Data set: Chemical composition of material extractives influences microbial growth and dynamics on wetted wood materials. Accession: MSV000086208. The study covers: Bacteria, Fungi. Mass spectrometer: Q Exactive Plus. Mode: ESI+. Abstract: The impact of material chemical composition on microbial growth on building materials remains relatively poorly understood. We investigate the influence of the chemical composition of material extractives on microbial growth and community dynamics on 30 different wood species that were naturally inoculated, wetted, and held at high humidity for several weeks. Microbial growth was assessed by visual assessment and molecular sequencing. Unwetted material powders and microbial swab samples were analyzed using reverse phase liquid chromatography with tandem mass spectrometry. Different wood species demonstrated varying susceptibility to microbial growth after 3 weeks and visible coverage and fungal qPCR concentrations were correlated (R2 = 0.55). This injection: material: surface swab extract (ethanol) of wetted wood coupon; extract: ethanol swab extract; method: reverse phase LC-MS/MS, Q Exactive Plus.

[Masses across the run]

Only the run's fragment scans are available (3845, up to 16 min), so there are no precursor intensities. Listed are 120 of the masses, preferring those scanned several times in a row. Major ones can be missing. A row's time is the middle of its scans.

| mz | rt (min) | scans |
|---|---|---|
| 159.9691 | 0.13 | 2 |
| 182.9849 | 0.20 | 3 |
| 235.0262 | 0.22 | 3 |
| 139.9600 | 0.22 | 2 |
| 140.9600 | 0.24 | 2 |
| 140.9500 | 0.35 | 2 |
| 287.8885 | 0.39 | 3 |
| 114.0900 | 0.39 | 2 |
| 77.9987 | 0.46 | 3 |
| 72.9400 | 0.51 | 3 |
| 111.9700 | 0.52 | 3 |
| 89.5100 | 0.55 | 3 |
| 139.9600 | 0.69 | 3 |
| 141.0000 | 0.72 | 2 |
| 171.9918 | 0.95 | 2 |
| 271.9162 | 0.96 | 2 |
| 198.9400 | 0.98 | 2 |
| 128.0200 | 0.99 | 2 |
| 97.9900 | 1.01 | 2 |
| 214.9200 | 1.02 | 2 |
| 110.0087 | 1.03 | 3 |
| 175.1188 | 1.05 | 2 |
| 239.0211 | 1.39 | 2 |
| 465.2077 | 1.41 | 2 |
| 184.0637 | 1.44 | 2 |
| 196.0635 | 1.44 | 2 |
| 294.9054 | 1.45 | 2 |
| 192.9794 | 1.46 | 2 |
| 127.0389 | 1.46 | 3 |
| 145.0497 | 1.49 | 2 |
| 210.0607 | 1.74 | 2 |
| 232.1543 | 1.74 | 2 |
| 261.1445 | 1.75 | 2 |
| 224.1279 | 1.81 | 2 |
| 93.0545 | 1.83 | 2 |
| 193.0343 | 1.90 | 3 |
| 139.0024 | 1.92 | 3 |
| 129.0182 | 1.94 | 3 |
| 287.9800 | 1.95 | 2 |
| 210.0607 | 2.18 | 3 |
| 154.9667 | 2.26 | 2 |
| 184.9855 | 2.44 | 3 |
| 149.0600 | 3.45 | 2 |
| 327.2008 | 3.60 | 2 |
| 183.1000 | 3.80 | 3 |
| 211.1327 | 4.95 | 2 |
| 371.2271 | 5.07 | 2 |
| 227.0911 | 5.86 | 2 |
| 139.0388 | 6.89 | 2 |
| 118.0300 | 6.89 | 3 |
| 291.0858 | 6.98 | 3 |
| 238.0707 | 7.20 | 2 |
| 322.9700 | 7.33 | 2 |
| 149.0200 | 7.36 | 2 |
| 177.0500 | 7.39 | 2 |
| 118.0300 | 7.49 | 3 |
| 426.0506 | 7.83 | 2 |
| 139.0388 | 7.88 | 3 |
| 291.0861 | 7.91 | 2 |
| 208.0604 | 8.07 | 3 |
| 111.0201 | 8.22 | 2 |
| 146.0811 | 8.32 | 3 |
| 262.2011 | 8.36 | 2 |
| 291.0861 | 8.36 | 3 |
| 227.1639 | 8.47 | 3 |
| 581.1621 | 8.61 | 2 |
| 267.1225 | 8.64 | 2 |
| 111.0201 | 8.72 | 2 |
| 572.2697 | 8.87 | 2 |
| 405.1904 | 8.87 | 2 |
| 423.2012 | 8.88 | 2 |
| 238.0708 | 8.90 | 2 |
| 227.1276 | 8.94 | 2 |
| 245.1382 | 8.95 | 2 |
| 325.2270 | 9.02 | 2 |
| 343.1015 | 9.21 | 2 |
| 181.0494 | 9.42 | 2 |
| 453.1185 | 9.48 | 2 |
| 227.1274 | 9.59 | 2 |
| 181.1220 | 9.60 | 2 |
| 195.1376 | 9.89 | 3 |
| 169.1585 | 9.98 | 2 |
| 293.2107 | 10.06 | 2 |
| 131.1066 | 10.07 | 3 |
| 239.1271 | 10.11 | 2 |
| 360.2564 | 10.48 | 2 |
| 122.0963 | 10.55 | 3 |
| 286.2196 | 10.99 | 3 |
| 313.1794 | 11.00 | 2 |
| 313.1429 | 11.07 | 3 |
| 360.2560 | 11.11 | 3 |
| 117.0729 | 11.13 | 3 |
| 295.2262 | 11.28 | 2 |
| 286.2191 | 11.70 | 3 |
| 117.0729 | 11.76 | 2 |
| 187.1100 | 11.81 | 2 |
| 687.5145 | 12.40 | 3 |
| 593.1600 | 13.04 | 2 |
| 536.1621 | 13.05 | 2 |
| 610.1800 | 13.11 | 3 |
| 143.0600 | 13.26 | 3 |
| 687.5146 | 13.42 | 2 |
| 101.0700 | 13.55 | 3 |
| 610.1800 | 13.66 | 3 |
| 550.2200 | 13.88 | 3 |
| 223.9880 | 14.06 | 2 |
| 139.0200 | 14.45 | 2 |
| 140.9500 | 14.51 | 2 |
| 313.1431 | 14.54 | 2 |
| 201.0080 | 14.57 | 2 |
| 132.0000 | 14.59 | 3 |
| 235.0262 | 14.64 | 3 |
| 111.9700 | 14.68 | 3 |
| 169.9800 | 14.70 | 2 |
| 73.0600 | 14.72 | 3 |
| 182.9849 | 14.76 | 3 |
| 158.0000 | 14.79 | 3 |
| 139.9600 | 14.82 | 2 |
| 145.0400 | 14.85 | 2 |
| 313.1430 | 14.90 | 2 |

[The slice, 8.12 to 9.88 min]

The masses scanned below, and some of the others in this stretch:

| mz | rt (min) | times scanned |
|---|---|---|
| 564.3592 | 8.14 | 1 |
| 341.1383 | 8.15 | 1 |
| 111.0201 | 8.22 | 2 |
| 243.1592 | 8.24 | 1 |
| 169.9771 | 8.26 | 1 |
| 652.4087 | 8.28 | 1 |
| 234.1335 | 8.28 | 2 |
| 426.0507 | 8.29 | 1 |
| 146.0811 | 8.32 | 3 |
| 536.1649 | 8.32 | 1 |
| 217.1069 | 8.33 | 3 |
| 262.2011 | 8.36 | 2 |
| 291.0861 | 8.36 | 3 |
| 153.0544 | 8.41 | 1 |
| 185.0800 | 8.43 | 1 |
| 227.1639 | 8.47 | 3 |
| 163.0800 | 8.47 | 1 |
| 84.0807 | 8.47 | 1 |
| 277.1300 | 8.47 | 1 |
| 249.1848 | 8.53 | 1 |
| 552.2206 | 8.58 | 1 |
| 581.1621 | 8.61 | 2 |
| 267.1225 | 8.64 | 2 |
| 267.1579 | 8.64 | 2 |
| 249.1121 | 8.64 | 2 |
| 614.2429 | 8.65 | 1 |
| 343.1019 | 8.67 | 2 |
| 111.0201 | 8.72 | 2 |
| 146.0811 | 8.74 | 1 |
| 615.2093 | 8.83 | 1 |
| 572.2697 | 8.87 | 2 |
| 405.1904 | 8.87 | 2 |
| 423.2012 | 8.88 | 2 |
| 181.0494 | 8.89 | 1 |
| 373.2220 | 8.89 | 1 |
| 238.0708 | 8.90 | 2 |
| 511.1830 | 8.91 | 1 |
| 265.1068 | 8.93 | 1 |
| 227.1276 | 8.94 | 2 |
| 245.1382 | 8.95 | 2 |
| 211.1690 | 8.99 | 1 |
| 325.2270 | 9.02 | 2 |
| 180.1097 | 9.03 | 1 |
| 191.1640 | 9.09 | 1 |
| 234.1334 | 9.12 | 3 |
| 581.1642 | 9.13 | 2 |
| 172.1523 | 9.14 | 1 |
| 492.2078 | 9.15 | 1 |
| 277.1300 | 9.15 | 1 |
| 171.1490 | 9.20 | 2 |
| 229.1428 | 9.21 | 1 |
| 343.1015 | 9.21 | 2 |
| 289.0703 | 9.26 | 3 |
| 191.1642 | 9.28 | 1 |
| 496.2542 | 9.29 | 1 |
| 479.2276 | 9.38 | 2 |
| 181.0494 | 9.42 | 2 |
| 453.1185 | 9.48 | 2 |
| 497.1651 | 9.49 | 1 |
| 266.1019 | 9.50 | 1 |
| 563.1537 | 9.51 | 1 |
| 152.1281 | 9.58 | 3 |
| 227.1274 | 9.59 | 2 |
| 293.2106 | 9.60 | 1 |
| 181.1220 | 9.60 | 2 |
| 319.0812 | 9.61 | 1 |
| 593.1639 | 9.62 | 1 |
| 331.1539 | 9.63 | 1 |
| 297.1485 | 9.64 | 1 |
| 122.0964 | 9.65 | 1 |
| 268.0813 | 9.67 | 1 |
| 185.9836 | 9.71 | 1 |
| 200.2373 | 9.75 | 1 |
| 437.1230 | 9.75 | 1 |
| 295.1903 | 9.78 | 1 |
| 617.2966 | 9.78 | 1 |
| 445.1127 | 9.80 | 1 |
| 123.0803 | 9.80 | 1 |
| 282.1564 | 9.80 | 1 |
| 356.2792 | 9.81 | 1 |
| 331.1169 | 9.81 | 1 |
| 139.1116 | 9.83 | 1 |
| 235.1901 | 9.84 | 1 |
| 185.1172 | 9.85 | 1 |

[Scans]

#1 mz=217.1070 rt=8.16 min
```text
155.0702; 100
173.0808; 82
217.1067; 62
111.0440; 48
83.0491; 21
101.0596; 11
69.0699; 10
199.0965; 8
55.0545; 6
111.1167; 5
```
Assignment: Composition C10H17O5+; not identified further.
Fragment ions: 55.0545 = C4H7+ loss of C6H10O5; 69.0699 = C5H9+ loss of C5H8O5; 83.0491 = C5H7O+ loss of C5H10O4; 101.0596 = C5H9O2+ loss of C5H8O3; 111.0440 = C6H7O2+ loss of C4H10O3; 111.1167 = C8H15+ loss of C2H2O5; 155.0702 = C8H11O3+ loss of C2H6O2; 173.0808 = C8H13O4+ loss of C2H4O; 199.0965 = C10H15O4+ loss of H2O; 217.1067 = C10H17O5+ (precursor)

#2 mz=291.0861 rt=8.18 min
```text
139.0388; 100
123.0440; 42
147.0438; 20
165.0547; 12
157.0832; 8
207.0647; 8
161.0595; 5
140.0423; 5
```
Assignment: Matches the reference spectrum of epicatechin. Formula C15H14O6, ion [M+H]+, structure C1(O)Cc2c(O)cc(O)cc2OC1c1ccc(O)c(O)c1. The spectrum does not separate it from 3`,4,4`,5,7-Pentahydroxyflavan (Oc1cc(O)c2c(c1)OC(c1ccc(O)c(O)c1)CC2O).
Fragment ions: 123.0440 = C7H7O2+ loss of C8H8O4; 139.0388 = C7H7O3+ loss of C8H8O3; 147.0438 = C9H7O2+ loss of C6H8O4; 161.0595 = C10H9O2+ loss of C5H6O4; 165.0547 = C9H9O3+ loss of C6H6O3; 207.0647 = C11H11O4+ loss of C4H4O2

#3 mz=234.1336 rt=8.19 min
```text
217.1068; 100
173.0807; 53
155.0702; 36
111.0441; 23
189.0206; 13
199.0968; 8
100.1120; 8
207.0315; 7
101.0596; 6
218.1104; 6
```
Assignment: Composition C10H20NO5+; not identified further.
Fragment ions: 101.0596 = C5H9O2+ loss of C5H11NO3; 111.0441 = C6H7O2+; 155.0702 = C8H11O3+; 173.0807 = C8H13O4+ loss of C2H7NO; 199.0968 = C10H15O4+ loss of H2O + NH3; 217.1068 = C10H17O5+ loss of NH3

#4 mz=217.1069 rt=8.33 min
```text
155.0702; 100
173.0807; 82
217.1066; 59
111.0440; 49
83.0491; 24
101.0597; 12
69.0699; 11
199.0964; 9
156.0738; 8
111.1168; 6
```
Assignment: Composition C10H17O5+; not identified further.
Fragment ions: 69.0699 = C5H9+ loss of C5H8O5; 83.0491 = C5H7O+ loss of C5H10O4; 101.0597 = C5H9O2+ loss of C5H8O3; 111.0440 = C6H7O2+ loss of C4H10O3; 111.1168 = C8H15+ loss of C2H2O5; 155.0702 = C8H11O3+ loss of C2H6O2; 173.0807 = C8H13O4+ loss of C2H4O; 199.0964 = C10H15O4+ loss of H2O; 217.1066 = C10H17O5+ (precursor)

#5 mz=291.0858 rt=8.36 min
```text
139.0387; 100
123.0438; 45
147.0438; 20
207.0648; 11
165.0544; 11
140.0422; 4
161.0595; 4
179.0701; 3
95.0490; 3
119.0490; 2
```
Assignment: Putatively epicatechin (C15H14O6, [M+H]+): Oc1cc(O)c2c(c1)OC(c1ccc(O)c(O)c1)C(O)C2 Could also be 3`,4,4`,5,7-Pentahydroxyflavan (Oc1cc(O)c2c(c1)OC(c1ccc(O)c(O)c1)CC2O).
Fragment ions: 95.0490 = C6H7O+ loss of C9H8O5; 119.0490 = C8H7O+ loss of C7H8O5; 123.0438 = C7H7O2+ loss of C8H8O4; 139.0387 = C7H7O3+ loss of C8H8O3; 147.0438 = C9H7O2+ loss of C6H8O4; 161.0595 = C10H9O2+ loss of C5H6O4; 165.0544 = C9H9O3+ loss of C6H6O3; 179.0701 = C10H11O3+ loss of C5H4O3; 207.0648 = C11H11O4+ loss of C4H4O2

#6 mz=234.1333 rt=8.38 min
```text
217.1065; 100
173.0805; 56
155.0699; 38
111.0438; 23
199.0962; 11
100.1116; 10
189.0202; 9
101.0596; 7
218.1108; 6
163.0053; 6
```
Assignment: Composition C10H20NO5+; not identified further.
Fragment ions: 101.0596 = C5H9O2+ loss of C5H11NO3; 111.0438 = C6H7O2+; 155.0699 = C8H11O3+; 173.0805 = C8H13O4+ loss of C2H7NO; 199.0962 = C10H15O4+ loss of H2O + NH3; 217.1065 = C10H17O5+ loss of NH3

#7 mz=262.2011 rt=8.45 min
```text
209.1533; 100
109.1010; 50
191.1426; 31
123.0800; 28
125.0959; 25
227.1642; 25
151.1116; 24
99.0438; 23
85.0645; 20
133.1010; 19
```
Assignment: Ion C13H28NO4+, likely [M+NH4]+ of C13H24O4; structure open.
Fragment ions: 85.0645 = C5H9O+ loss of C8H19NO3; 99.0438 = C5H7O2+; 109.1010 = C8H13+; 123.0800 = C8H11O+; 125.0959 = C8H13O+; 133.1010 = C10H13+; 151.1116 = C10H15O+; 191.1426 = C13H19O+; 209.1533 = C13H21O2+ loss of 2 H2O + NH3; 227.1642 = C13H23O3+ loss of H2O + NH3

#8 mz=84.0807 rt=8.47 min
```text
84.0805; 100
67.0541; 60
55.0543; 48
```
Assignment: Composition C5H10N+; not identified further.
Fragment ions: 55.0543 = C4H7+ loss of CH3N; 67.0541 = C5H7+ loss of NH3; 84.0805 = C5H10N+ (precursor)

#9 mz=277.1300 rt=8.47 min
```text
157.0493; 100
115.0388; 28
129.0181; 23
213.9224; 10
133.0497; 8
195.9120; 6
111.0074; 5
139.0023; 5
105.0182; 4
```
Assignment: Neutral formula C12H20O7 ([M+H]+); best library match Triethyl citrate, SMILES CCOC(=O)CC(O)(CC(=O)OCC)C(=O)OCC.
Fragment ions: 105.0182 = C3H5O4+ loss of C9H16O3; 111.0074 = C5H3O3+; 115.0388 = C5H7O3+ loss of C7H14O4; 129.0181 = C5H5O4+ loss of C7H16O3; 133.0497 = C5H9O4+ loss of C7H12O3; 157.0493 = C7H9O4+ loss of C5H12O3

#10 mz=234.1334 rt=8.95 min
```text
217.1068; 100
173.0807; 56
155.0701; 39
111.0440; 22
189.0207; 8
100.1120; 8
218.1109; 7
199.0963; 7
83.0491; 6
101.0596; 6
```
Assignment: Composition C10H20NO5+; not identified further.
Fragment ions: 83.0491 = C5H7O+ loss of C5H13NO4; 101.0596 = C5H9O2+ loss of C5H11NO3; 111.0440 = C6H7O2+; 155.0701 = C8H11O3+; 173.0807 = C8H13O4+ loss of C2H7NO; 199.0963 = C10H15O4+ loss of H2O + NH3; 217.1068 = C10H17O5+ loss of NH3

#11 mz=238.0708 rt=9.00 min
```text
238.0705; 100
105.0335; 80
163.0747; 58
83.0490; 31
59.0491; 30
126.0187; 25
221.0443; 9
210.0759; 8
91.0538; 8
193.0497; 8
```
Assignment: Ion C11H12NO5+, likely [M+H]+ of C11H11NO5; structure open.
Fragment ions: 59.0491 = C3H7O+ loss of C8H5NO4; 83.0490 = C5H7O+ loss of C6H5NO4; 91.0538 = C7H7+ loss of C4H5NO5; 105.0335 = C7H5O+ loss of C4H7NO4; 126.0187 = C5H4NO3+ loss of C6H8O2; 163.0747 = C10H11O2+ loss of CHNO3; 193.0497 = C10H9O4+ loss of CH3NO; 210.0759 = C10H12NO4+ loss of CO; 221.0443 = C11H9O5+ loss of NH3; 238.0705 = C11H12NO5+ (precursor)

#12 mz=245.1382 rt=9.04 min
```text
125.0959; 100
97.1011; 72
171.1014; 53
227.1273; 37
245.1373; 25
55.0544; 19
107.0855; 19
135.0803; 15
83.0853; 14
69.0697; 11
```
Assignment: Composition C12H21O5+; not identified further.
Fragment ions: 55.0544 = C4H7+ loss of C8H14O5; 69.0697 = C5H9+ loss of C7H12O5; 83.0853 = C6H11+ loss of C6H10O5; 97.1011 = C7H13+ loss of C5H8O5; 107.0855 = C8H11+ loss of C4H10O5; 125.0959 = C8H13O+ loss of C4H8O4; 135.0803 = C9H11O+; 171.1014 = C9H15O3+ loss of C3H6O2; 227.1273 = C12H19O4+ loss of H2O; 245.1373 = C12H21O5+ (precursor)

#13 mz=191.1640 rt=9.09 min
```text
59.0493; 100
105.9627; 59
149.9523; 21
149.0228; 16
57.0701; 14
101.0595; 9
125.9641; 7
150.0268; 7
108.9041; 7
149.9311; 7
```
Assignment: Ion C10H23O3+, likely [M+H]+ of C10H22O3; structure open. Class: Organooxygen compounds.
Fragment ions: 57.0701 = C4H9+ loss of C6H14O3; 59.0493 = C3H7O+ loss of C7H16O2; 101.0595 = C5H9O2+
Structure candidates for C10H22O3 [M+H]+, most likely first: 1-(1-butoxypropan-2-yloxy)propan-2-ol, CCCCOCC(C)OCC(C)O, p=0.20; 2-(2-butoxypropoxy)propan-1-ol, CCCCOC(C)COC(C)CO, p=0.04; none of these, p=0.76

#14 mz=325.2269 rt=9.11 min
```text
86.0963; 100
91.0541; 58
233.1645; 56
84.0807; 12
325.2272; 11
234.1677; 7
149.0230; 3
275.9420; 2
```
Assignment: Denatonium, CC[N+](CC)(CC(=O)Nc1c(C)cccc1C)Cc1ccccc1; C21H29N2O, [M]+. No standard was run.
Fragment ions: 84.0807 = C5H10N+; 86.0963 = C5H12N+; 91.0541 = C7H7+ benzyl/tropylium; 233.1645 = C14H21N2O+ loss of C7H8; 325.2272 = C21H29N2O+ (precursor)
Structure candidates for C21H29N2O [M]+, most likely first: Denatonium, CC[N+](CC)(CC(=O)Nc1c(C)cccc1C)Cc1ccccc1, p=0.90; none of these, p=0.10

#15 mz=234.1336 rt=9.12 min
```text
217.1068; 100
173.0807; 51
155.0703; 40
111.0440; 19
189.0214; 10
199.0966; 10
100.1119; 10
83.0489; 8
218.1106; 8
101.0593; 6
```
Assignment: Composition C10H20NO5+; not identified further.
Fragment ions: 83.0489 = C5H7O+ loss of C5H13NO4; 101.0593 = C5H9O2+ loss of C5H11NO3; 111.0440 = C6H7O2+; 155.0703 = C8H11O3+; 173.0807 = C8H13O4+ loss of C2H7NO; 199.0966 = C10H15O4+ loss of H2O + NH3; 217.1068 = C10H17O5+ loss of NH3

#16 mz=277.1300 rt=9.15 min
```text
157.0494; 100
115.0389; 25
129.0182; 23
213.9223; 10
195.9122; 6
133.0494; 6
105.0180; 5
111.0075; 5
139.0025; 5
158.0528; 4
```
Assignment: [M+H]+, C12H20O7, CCOC(=O)CC(O)(CC(=O)OCC)C(=O)OCC, Triethyl citrate [level 2].
Fragment ions: 105.0180 = C3H5O4+ loss of C9H16O3; 111.0075 = C5H3O3+; 115.0389 = C5H7O3+ loss of C7H14O4; 129.0182 = C5H5O4+ loss of C7H16O3; 133.0494 = C5H9O4+ loss of C7H12O3; 157.0494 = C7H9O4+ loss of C5H12O3

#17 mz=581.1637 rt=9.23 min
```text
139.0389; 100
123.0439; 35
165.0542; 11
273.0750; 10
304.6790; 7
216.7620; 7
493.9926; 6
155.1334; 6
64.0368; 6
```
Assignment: Ion C30H29O12+, likely [M+H]+ of C30H28O12; structure open. Class: Flavonoids.
Fragment ions: 123.0439 = C7H7O2+; 139.0389 = C7H7O3+; 165.0542 = C9H9O3+; 273.0750 = C15H13O5+
Structure candidates, most likely first: Gambiriin A1, Oc1cc(O)c(CC(O)C(c2ccc(O)c(O)c2)c2c(O)cc(O)c3c2OC(c2ccc(O)c(O)c2)C(O)C3)c(O)c1 as [M+H]+, p=0.25; Gambiriin A3, Oc1cc(O)c(CC(O)C(c2ccc(O)c(O)c2)c2c(O)cc3c(c2O)CC(O)C(c2ccc(O)c(O)c2)O3)c(O)c1 as [M+H]+, p=0.14; epicatechin, Oc1cc(O)c2c(c1)OC(c1ccc(O)c(O)c1)C(O)C2 as [2M+H]+, p=0.13; none of these, p=0.48

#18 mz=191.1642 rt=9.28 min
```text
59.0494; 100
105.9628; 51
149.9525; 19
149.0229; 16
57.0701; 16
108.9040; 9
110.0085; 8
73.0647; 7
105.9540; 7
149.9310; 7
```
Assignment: Ion C10H23O3+, likely [M+H]+ of C10H22O3; structure open.
Fragment ions: 57.0701 = C4H9+ loss of C6H14O3; 59.0494 = C3H7O+ loss of C7H16O2; 73.0647 = C4H9O+ loss of C6H14O2
Structure candidates for C10H22O3 [M+H]+, most likely first: 1-(1-butoxypropan-2-yloxy)propan-2-ol, CCCCOCC(C)OCC(C)O, p=0.20; 2-(2-butoxypropoxy)propan-1-ol, CCCCOC(C)COC(C)CO, p=0.04; none of these, p=0.76

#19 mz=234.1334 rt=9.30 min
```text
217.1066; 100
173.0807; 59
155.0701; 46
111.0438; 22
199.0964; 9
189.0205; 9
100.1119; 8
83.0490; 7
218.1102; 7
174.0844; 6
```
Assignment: Composition C10H20NO5+; not identified further.
Fragment ions: 83.0490 = C5H7O+ loss of C5H13NO4; 111.0438 = C6H7O2+; 155.0701 = C8H11O3+; 173.0807 = C8H13O4+ loss of C2H7NO; 199.0964 = C10H15O4+ loss of H2O + NH3; 217.1066 = C10H17O5+ loss of NH3

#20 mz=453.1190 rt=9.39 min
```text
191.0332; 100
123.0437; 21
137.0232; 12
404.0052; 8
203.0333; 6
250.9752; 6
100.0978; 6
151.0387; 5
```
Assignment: Ion C24H21O9+, likely [M+H]+ of C24H20O9; structure open.
Fragment ions: 123.0437 = C7H7O2+; 137.0232 = C7H5O3+; 151.0387 = C8H7O3+; 191.0332 = C10H7O4+; 203.0333 = C11H7O4+
Structure candidates for C24H20O9 [M+H]+, most likely first: Cinchonain-Ib, O=C1CC(c2ccc(O)c(O)c2)c2c(cc(O)c3c2OC(c2ccc(O)c(O)c2)C(O)C3)O1, p=0.43; cinchonain Id, O=C1CC(c2ccc(O)c(O)c2)c2c(O)cc3c(c2O1)CC(O)C(c1ccc(O)c(O)c1)O3, p=0.10; O=C1CC(c2ccc(O)c(O)c2)c2c(cc3c(c2O)CC(O)C(c2ccc(O)c(O)c2)O3)O1, p=0.07; none of these, p=0.40

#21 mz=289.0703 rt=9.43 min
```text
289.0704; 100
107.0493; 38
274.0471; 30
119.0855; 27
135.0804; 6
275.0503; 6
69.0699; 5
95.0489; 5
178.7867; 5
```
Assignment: Ion C15H13O6+, likely [M+H]+ of C15H12O6; structure open.
Fragment ions: 95.0489 = C6H7O+ loss of C9H6O5; 107.0493 = C7H7O+ loss of C8H6O5; 289.0704 = C15H13O6+ (precursor)

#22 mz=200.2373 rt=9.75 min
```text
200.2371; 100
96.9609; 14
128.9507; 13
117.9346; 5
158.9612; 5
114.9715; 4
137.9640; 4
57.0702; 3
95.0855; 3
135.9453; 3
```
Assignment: Composition C13H30N+; not identified further. A better scan would help confirm this.

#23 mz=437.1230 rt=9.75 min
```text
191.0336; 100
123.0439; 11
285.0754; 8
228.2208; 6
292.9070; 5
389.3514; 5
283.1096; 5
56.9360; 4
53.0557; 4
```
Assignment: Ion C24H21O8+, likely [M+H]+ of C24H20O8; structure open. A better scan would help confirm this.
Fragment ions: 123.0439 = C7H7O2+; 191.0336 = C10H7O4+; 283.1096 = C21H15O+ loss of C3H6O7; 285.0754 = C16H13O5+ loss of C8H8O3
Structure candidates for C24H20O8 [M+H]+, most likely first: O=C(C=Cc1ccc(O)cc1)OC1Cc2c(O)cc(O)cc2OC1c1ccc(O)c(O)c1 (in silico), p=0.16; none of these, p=0.84

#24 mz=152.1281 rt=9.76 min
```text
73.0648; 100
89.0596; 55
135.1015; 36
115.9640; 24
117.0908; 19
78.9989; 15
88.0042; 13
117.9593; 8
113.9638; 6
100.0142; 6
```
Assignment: Tentatively 2-(2-Ethoxyethoxy)ethanol, CCOCCOCCO (C6H14O3, [M+NH4]+). Class: Organooxygen compounds.
Fragment ions: 73.0648 = C4H9O+; 89.0596 = C4H9O2+; 117.0908 = C6H13O2+ loss of H2O + NH3; 135.1015 = C6H15O3+ loss of NH3
Structure candidates for C6H14O3 [M+NH4]+, most likely first: 2-(2-Ethoxyethoxy)ethanol, CCOCCOCCO, p=0.58; none of these, p=0.42

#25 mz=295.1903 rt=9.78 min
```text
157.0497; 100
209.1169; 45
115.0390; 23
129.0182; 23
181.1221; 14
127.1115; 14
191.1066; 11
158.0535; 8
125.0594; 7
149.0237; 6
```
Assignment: Best ion formula, uncertain: C17H27O4+.
Fragment ions: 115.0390 = C5H7O3+ loss of C12H20O; 125.0594 = C7H9O2+ loss of C10H18O2; 127.1115 = C8H15O+ loss of C9H12O3; 129.0182 = C5H5O4+ loss of C12H22; 149.0237 = C8H5O3+; 157.0497 = C7H9O4+ loss of C10H18; 181.1221 = C11H17O2+ loss of C6H10O2; 191.1066 = C12H15O2+ loss of C5H12O2; 209.1169 = C12H17O3+ loss of C5H10O

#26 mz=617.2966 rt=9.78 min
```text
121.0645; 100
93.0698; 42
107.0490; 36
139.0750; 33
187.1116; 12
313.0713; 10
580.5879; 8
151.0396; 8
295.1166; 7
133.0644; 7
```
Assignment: Tentative formulas, best first: C33H45O11+ 0.16. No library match.

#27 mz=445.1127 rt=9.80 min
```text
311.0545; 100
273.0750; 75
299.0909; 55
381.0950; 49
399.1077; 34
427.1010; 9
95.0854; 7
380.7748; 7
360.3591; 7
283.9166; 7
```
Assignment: Ion C22H21O10+, likely [M+H]+ of C22H20O10; structure open.
Fragment ions: 95.0854 = C7H11+; 273.0750 = C15H13O5+ loss of C7H8O5; 299.0909 = C17H15O5+ loss of C5H6O5; 311.0545 = C17H11O6+ loss of C5H10O4; 381.0950 = C21H17O7+ loss of CH2O2 + H2O; 399.1077 = C21H19O8+ loss of CH2O2; 427.1010 = C22H19O9+ loss of H2O

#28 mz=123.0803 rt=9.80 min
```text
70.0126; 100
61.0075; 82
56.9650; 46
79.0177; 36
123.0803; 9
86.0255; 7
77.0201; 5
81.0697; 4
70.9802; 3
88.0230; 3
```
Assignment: Ion C8H11O+, likely [M+H]+ of C8H10O; structure open. Much of the strong signal is not assigned to this ion.

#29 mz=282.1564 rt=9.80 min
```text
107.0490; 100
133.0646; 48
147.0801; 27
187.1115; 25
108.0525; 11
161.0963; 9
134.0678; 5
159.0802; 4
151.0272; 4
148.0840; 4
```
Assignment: No confident formula. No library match.

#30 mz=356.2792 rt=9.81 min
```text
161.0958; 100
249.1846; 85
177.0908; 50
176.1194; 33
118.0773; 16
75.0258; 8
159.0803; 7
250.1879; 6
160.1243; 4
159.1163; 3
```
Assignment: Tentatively 1,4-bis(2-tert-butylperoxypropan-2-yl)benzene, CC(C)(C)OOC(C)(C)c1ccc(C(C)(C)OOC(C)(C)C)cc1 (C20H34O4, [M+NH4]+).
Fragment ions: 159.0803 = C11H11O+; 161.0958 = C11H13O+; 177.0908 = C11H13O2+
Structure candidates for C20H34O4 [M+NH4]+, most likely first: 1,4-bis(2-tert-butylperoxypropan-2-yl)benzene, CC(C)(C)OOC(C)(C)c1ccc(C(C)(C)OOC(C)(C)C)cc1, p=0.57; none of these, p=0.43

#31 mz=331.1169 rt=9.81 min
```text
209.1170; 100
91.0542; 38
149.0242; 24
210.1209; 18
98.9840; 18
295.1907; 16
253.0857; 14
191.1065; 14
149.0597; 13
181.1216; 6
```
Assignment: Composition C18H19O6+; not identified further. A better scan would help confirm this.

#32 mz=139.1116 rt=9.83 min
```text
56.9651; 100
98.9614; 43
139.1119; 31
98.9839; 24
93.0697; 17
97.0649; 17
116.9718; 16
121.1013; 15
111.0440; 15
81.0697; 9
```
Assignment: Composition C9H15O+; not identified further. Much of the strong signal is not assigned to this ion.

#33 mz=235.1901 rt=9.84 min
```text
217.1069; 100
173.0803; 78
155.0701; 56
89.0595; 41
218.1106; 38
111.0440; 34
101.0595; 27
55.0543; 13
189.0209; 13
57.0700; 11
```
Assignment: By mass alone: 89.0595 C4H9O2+, 57.0700 C4H9+. No confident formula. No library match.

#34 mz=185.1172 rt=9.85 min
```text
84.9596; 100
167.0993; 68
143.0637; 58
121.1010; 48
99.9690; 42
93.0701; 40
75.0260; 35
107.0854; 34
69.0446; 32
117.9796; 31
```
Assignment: Best ion formula, uncertain: C10H17O3+. A better scan would help confirm this. Much of the strong signal is not assigned to this ion.

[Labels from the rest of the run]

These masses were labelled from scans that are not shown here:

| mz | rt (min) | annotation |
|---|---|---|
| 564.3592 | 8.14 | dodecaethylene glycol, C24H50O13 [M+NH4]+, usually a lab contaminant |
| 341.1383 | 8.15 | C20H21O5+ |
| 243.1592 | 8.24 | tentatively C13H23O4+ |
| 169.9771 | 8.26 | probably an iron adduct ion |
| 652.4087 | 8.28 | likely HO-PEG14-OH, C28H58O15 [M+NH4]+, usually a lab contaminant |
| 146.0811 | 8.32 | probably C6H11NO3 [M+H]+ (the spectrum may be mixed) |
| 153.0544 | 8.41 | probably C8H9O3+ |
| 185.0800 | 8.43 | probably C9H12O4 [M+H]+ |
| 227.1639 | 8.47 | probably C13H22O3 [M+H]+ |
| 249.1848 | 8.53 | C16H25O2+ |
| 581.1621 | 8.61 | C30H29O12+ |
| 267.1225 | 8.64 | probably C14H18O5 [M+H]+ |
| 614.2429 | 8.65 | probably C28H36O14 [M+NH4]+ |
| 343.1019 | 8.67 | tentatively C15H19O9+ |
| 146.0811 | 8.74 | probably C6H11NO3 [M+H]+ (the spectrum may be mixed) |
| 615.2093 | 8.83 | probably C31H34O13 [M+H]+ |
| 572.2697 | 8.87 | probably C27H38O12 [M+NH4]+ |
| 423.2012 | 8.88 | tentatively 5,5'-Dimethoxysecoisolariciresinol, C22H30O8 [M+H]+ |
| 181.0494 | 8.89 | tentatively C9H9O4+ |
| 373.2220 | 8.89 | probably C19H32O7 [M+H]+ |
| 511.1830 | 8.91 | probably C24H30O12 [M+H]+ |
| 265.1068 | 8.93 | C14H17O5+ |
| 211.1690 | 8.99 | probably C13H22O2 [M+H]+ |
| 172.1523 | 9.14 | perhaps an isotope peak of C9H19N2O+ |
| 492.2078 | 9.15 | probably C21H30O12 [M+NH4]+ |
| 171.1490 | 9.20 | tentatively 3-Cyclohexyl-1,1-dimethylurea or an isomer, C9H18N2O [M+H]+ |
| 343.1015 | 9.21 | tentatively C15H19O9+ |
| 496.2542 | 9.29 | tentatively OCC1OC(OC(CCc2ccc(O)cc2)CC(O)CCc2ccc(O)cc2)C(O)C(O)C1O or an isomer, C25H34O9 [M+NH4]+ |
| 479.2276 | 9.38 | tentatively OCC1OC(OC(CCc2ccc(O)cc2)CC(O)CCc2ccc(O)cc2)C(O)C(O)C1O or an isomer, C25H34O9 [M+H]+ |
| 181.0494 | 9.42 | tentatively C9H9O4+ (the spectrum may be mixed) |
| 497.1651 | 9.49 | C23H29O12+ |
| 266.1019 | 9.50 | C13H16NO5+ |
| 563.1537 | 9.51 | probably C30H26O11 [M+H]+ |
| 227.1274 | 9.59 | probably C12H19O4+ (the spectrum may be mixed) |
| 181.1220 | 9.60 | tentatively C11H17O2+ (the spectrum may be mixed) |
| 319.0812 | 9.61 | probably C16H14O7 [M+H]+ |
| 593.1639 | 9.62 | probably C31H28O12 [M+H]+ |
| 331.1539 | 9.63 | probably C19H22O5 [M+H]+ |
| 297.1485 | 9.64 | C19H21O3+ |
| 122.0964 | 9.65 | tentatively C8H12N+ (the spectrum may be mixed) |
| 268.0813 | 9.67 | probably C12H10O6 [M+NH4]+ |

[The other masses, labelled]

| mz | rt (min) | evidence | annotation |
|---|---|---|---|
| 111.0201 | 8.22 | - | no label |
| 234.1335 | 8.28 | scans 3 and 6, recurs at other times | C10H20NO5+ (perhaps background, or a peak's tail) |
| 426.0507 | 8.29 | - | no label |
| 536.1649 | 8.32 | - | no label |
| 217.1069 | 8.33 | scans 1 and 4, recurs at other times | C10H17O5+ (perhaps background, or a peak's tail) |
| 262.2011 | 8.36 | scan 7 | probably C13H24O4 [M+NH4]+ |
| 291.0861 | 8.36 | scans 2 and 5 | putatively epicatechin or an isomer, C15H14O6 [M+H]+ |
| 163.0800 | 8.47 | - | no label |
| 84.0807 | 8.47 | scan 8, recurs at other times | C5H10N+ (perhaps background, or a peak's tail) |
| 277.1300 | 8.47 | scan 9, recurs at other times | putatively Triethyl citrate, C12H20O7 [M+H]+, usually a lab contaminant (perhaps background, or a peak's tail) |
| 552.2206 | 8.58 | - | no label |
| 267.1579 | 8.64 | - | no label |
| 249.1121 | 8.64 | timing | probably [M+H-H2O]+ of the molecule that gives 267.1225 (C14H18O5) |
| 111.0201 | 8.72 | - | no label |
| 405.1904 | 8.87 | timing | probably [M+H-H2O]+ of the molecule that gives 423.2012 (tentatively 5,5'-Dimethoxysecoisolariciresinol) |
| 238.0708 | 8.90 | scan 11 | probably C11H11NO5 [M+H]+ |
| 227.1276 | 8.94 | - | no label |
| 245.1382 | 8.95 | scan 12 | C12H21O5+ |
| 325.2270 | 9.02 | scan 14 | Denatonium, C21H29N2O [M]+, usually a lab contaminant |
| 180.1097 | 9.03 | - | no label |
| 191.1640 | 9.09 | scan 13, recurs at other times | probably C10H22O3 [M+H]+ (perhaps background, or a peak's tail) |
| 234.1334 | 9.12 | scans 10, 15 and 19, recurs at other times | C10H20NO5+ (perhaps background, or a peak's tail) |
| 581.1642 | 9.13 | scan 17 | probably C30H28O12 [M+H]+ |
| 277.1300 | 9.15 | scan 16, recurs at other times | putatively Triethyl citrate, C12H20O7 [M+H]+, usually a lab contaminant (perhaps background, or a peak's tail) |
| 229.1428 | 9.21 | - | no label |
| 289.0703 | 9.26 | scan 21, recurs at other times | probably C15H12O6 [M+H]+ (perhaps background, or a peak's tail) |
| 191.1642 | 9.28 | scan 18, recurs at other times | probably C10H22O3 [M+H]+ (perhaps background, or a peak's tail) |
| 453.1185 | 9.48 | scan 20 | probably C24H20O9 [M+H]+ |
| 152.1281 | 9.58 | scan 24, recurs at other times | tentatively 2-(2-Ethoxyethoxy)ethanol, C6H14O3 [M+NH4]+, usually a lab contaminant (perhaps background, or a peak's tail) |
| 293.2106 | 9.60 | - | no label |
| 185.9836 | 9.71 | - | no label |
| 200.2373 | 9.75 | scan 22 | probably C13H30N+ |
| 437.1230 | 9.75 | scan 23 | probably C24H20O8 [M+H]+ |
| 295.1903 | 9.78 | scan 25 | tentatively C17H27O4+ |
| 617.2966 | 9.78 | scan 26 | no label |
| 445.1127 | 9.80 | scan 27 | probably C22H20O10 [M+H]+ |
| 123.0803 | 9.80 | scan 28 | probably C8H10O [M+H]+ (the spectrum may be mixed) |
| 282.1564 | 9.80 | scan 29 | no label |
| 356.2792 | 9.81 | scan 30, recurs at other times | tentatively 1,4-bis(2-tert-butylperoxypropan-2-yl)benzene, C20H34O4 [M+NH4]+, usually a lab contaminant (perhaps background, or a peak's tail) |
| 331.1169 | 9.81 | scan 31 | probably C18H19O6+ |
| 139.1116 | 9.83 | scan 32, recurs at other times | probably C9H15O+ (the spectrum may be mixed) (perhaps background, or a peak's tail) |
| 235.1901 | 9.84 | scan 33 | no label |
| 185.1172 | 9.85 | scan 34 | tentatively C10H17O3+ (the spectrum may be mixed) |

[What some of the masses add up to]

- At 8.64 min, 2 masses probably come from one molecule, C14H18O5: 267.1225 [M+H]+ and 249.1121 [M+H-H2O]+.
- At 8.88 min, 2 masses probably come from one molecule, tentatively 5,5'-Dimethoxysecoisolariciresinol (C22H30O8): 423.2012 [M+H]+ and 405.1904 [M+H-H2O]+.